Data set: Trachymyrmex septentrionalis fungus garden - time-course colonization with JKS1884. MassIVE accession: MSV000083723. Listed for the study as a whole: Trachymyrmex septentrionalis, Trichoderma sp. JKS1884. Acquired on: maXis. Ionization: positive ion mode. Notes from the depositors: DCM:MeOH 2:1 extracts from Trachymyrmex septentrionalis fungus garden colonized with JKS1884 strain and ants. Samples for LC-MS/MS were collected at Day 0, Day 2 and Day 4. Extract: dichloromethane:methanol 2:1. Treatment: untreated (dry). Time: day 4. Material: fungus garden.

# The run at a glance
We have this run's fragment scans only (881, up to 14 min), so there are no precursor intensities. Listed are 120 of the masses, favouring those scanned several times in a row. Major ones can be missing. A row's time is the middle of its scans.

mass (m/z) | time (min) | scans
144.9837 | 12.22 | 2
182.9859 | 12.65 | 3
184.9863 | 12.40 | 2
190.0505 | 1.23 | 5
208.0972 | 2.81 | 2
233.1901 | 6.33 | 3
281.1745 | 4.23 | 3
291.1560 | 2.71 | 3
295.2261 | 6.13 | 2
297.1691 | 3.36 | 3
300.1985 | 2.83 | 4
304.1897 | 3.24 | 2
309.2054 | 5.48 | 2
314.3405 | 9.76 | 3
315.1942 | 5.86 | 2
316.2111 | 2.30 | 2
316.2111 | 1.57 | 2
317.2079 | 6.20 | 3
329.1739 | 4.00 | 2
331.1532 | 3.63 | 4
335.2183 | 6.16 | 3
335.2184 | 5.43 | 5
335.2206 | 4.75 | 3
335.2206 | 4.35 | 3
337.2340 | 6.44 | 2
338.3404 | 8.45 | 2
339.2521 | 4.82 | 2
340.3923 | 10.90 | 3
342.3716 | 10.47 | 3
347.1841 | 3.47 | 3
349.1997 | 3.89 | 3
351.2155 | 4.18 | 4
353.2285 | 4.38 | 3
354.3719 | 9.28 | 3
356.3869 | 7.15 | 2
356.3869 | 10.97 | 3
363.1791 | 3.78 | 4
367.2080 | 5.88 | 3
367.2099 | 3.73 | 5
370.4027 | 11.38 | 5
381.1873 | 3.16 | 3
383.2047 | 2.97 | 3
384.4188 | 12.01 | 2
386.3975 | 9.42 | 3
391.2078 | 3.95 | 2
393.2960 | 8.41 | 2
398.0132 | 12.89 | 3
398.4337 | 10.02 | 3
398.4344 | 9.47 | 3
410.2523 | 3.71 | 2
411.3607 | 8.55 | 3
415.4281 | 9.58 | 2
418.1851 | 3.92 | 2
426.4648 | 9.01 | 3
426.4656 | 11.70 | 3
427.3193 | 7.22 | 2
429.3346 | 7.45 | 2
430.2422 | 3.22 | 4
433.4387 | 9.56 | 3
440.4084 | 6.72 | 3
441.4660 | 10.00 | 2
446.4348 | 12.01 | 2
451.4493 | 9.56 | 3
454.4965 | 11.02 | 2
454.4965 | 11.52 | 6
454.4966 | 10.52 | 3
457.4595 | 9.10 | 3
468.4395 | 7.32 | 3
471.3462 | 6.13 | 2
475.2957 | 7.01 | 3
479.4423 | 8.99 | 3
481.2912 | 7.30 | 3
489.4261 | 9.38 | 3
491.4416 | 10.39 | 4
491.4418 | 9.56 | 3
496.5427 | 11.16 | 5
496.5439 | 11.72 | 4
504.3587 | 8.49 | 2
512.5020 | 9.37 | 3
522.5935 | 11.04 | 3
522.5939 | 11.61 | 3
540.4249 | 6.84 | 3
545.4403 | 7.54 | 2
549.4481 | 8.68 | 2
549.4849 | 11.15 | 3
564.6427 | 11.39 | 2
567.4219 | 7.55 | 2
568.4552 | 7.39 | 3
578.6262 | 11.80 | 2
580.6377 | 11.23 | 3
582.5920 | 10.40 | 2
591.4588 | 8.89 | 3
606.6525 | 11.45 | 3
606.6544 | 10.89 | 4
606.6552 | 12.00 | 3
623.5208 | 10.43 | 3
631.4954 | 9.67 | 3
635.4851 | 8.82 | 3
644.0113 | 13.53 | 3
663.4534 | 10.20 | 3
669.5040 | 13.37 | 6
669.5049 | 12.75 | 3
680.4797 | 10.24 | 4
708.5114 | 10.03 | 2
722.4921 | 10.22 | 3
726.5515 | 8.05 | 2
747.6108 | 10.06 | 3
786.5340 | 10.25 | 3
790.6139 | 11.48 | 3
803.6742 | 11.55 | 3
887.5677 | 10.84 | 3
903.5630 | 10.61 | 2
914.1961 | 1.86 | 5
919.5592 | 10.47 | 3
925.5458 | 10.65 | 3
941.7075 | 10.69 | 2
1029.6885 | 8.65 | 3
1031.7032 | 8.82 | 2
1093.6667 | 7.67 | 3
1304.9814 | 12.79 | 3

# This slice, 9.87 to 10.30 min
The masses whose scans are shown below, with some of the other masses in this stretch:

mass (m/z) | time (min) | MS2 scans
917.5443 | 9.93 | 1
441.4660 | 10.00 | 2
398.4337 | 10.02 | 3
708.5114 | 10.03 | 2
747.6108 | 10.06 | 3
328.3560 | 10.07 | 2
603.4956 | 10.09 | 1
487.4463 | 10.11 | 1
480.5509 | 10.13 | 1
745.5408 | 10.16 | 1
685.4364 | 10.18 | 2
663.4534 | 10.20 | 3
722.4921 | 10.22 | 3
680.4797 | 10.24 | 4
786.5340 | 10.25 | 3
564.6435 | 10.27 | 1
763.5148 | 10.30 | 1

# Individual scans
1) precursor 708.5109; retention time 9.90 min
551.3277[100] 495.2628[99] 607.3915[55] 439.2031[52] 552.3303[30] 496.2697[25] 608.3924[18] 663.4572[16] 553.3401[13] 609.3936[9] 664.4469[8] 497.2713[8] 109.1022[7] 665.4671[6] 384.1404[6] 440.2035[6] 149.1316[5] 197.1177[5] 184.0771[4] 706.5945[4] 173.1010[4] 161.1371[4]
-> Neutral losses: C2H7N to 663.4572. Small ions: 109.1022 C8H13+.

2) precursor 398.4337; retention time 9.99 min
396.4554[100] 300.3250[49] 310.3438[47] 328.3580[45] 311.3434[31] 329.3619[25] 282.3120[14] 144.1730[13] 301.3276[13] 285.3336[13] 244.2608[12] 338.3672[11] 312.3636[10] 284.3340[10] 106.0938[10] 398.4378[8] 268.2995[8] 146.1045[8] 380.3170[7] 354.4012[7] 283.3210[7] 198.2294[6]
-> Ion formula probably C26H56NO+. A better scan would help confirm this.

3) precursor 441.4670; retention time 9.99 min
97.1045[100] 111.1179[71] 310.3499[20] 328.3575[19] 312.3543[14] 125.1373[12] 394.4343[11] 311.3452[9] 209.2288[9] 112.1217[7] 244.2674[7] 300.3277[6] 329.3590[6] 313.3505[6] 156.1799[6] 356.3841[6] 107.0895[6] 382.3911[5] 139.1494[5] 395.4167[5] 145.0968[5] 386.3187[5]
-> Small ions: 139.1494 C10H19+, 111.1179 C8H15+.

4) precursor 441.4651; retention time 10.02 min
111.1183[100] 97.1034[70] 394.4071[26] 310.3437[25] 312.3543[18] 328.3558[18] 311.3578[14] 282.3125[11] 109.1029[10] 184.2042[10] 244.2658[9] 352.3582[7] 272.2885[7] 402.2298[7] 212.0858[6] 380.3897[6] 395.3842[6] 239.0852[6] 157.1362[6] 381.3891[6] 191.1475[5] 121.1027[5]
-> Ion formula probably C29H61O2+. Much of the strong signal is not assigned to this ion.

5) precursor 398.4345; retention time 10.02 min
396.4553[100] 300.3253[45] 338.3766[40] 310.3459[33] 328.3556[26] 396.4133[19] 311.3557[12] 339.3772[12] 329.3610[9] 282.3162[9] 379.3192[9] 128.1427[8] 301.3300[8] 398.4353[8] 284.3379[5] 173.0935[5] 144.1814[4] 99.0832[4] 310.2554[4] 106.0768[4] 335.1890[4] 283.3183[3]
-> Ion formula probably C26H56NO+. A better scan would help confirm this.

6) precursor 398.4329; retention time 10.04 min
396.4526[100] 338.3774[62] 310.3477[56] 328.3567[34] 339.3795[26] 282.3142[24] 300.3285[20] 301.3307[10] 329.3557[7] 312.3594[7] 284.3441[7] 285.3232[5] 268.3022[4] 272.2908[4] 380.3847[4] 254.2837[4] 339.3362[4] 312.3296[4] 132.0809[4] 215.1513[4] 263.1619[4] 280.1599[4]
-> Ion formula probably C26H56NO+. A better scan would help confirm this.

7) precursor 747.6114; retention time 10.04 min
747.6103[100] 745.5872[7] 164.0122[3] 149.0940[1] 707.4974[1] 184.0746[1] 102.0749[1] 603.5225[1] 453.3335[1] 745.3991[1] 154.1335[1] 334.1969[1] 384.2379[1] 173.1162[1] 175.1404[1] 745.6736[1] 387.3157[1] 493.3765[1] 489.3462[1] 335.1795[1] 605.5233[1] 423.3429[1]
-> Ion formula probably C44H84NaO7+. This ion alone may not settle the call.

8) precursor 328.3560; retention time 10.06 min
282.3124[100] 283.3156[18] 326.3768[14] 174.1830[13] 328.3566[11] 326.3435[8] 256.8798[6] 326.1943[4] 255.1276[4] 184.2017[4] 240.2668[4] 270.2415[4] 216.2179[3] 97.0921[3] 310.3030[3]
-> Ion formula C21H46NO+; adduct and structure open. A better scan would help confirm this. Much of the strong signal is not assigned to this ion.

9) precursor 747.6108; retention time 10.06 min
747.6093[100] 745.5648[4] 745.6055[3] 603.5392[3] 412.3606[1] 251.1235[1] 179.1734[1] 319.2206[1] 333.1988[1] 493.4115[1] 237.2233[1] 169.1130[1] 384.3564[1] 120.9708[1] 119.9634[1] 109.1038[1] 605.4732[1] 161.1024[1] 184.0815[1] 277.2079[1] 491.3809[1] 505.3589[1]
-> Ion formula probably C44H84NaO7+. This ion alone may not settle the call.

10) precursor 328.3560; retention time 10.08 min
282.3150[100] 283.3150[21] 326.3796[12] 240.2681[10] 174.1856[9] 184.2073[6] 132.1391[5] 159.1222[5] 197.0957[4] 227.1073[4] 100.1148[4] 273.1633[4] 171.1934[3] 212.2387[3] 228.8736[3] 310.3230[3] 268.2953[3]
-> Neutral losses: C2H6O to 282.3150. Ion formula C21H46NO+; adduct and structure open. A better scan would help confirm this.

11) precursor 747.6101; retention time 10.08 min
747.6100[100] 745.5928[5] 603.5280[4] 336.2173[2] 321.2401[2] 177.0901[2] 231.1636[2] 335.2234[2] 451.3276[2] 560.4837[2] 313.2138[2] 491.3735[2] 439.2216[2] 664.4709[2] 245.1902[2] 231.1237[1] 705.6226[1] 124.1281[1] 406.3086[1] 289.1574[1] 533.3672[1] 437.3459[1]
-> Ion formula probably C44H84NaO7+. This ion alone may not settle the call.

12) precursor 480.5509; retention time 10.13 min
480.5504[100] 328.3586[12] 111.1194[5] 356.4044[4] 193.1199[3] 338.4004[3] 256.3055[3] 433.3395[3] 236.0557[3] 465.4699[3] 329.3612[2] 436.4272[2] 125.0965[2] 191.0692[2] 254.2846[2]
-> Ion formula probably C33H70N+. A better scan would help confirm this.

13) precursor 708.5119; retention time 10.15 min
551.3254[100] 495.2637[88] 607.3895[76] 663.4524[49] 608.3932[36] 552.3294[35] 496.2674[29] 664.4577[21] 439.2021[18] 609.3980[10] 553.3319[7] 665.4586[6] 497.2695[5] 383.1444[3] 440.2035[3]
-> Tentative formulas, best first: C37H75NO9P+, score 0.15.

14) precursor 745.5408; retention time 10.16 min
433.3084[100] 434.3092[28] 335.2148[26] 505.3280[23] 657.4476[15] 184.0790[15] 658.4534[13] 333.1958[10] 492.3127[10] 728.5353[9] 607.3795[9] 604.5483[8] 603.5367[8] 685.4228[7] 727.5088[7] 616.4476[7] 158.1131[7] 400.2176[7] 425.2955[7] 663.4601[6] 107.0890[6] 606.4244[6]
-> Not annotated.

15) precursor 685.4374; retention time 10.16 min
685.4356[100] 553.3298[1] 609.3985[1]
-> Ion formula probably C42H63NaO4P+. This ion alone may not settle the call.

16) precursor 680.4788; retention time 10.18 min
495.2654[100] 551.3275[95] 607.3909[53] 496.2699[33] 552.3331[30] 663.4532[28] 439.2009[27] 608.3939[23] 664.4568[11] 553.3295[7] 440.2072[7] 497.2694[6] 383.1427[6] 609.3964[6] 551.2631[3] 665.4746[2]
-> [M+NH4]+ of C42H63O4P, probably Tris(2,4-di-tert-butylphenyl)phosphate, CC(C)(C)c1ccc(OP(=O)(Oc2ccc(C(C)(C)C)cc2C(C)(C)C)Oc2ccc(C(C)(C)C)cc2C(C)(C)C)c(C(C)(C)C)c1.

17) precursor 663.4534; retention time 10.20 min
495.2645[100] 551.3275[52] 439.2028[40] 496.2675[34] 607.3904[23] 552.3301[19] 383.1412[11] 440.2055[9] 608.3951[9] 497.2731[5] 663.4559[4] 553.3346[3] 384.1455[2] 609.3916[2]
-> Elutes with scan 16, and together they fit one molecule, C42H63O4P, as [M+NH4]+ there and [M+H]+ here. The ion is then C42H64O4P+.

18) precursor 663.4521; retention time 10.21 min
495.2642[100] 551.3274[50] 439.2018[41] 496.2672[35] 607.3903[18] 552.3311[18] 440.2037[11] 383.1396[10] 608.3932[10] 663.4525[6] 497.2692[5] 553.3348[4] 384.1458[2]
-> Appears at about the same time as scan 16, and the two masses fit one molecule, C42H63O4P, as [M+NH4]+ there and [M+H]+ here. That would make the ion C42H64O4P+.

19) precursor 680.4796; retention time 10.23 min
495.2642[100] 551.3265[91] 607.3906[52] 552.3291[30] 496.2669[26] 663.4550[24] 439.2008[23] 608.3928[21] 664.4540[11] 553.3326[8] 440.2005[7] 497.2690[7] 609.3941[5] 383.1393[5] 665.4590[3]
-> Neutral losses: NH3 to 663.4550. Fragment formulas: 663.4550 C42H64O4P+, 607.3906 C38H56O4P+. Ion formula probably C42H67NO4P+.

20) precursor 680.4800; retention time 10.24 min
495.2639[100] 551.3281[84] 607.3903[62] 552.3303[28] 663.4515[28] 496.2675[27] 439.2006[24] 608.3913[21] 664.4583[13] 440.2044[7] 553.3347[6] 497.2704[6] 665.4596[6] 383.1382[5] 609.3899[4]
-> Ion formula probably C42H67NO4P+. Class: Organic phosphoric acids and derivatives.

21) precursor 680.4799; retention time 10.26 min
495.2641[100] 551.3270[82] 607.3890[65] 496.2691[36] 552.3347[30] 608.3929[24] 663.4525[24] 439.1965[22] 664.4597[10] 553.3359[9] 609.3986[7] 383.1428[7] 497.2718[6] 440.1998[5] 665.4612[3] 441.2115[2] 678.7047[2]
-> Ion formula C42H67NO4P+; adduct and structure open. A better scan would help confirm this.

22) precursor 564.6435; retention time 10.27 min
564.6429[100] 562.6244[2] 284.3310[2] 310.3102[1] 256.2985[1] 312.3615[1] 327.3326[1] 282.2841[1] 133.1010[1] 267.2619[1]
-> Ion formula probably C39H82N+. A better scan would help confirm this.

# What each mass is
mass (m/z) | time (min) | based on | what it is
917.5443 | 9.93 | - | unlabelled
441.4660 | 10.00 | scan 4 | tentatively C29H61O2+ (the spectrum may be mixed)
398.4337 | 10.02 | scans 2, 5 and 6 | tentatively C26H56NO+
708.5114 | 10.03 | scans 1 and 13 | unlabelled
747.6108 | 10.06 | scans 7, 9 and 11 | tentatively C44H84NaO7+
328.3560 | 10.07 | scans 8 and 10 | probably C21H46NO+ (the spectrum may be mixed)
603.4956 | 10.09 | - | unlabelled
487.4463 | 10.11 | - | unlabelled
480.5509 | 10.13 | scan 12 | tentatively C33H70N+
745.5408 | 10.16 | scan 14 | unlabelled
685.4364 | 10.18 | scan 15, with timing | probably [M+Na]+ of the molecule that gives 680.4797 (likely Tris(2,4-di-tert-butylphenyl)phosphate), usually a lab contaminant
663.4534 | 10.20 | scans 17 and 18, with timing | probably [M+H]+ of the molecule that gives 680.4797 (likely Tris(2,4-di-tert-butylphenyl)phosphate), usually a lab contaminant
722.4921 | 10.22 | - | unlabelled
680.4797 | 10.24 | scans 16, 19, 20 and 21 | likely Tris(2,4-di-tert-butylphenyl)phosphate, C42H63O4P [M+NH4]+, usually a lab contaminant
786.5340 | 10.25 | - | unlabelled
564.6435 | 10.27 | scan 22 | tentatively C39H82N+
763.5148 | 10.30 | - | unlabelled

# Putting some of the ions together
- At 10.24 min, 3 masses probably come from one molecule, likely Tris(2,4-di-tert-butylphenyl)phosphate (C42H63O4P), usually a lab contaminant: 680.4797 [M+NH4]+, 663.4534 [M+H]+ and 685.4364 [M+Na]+.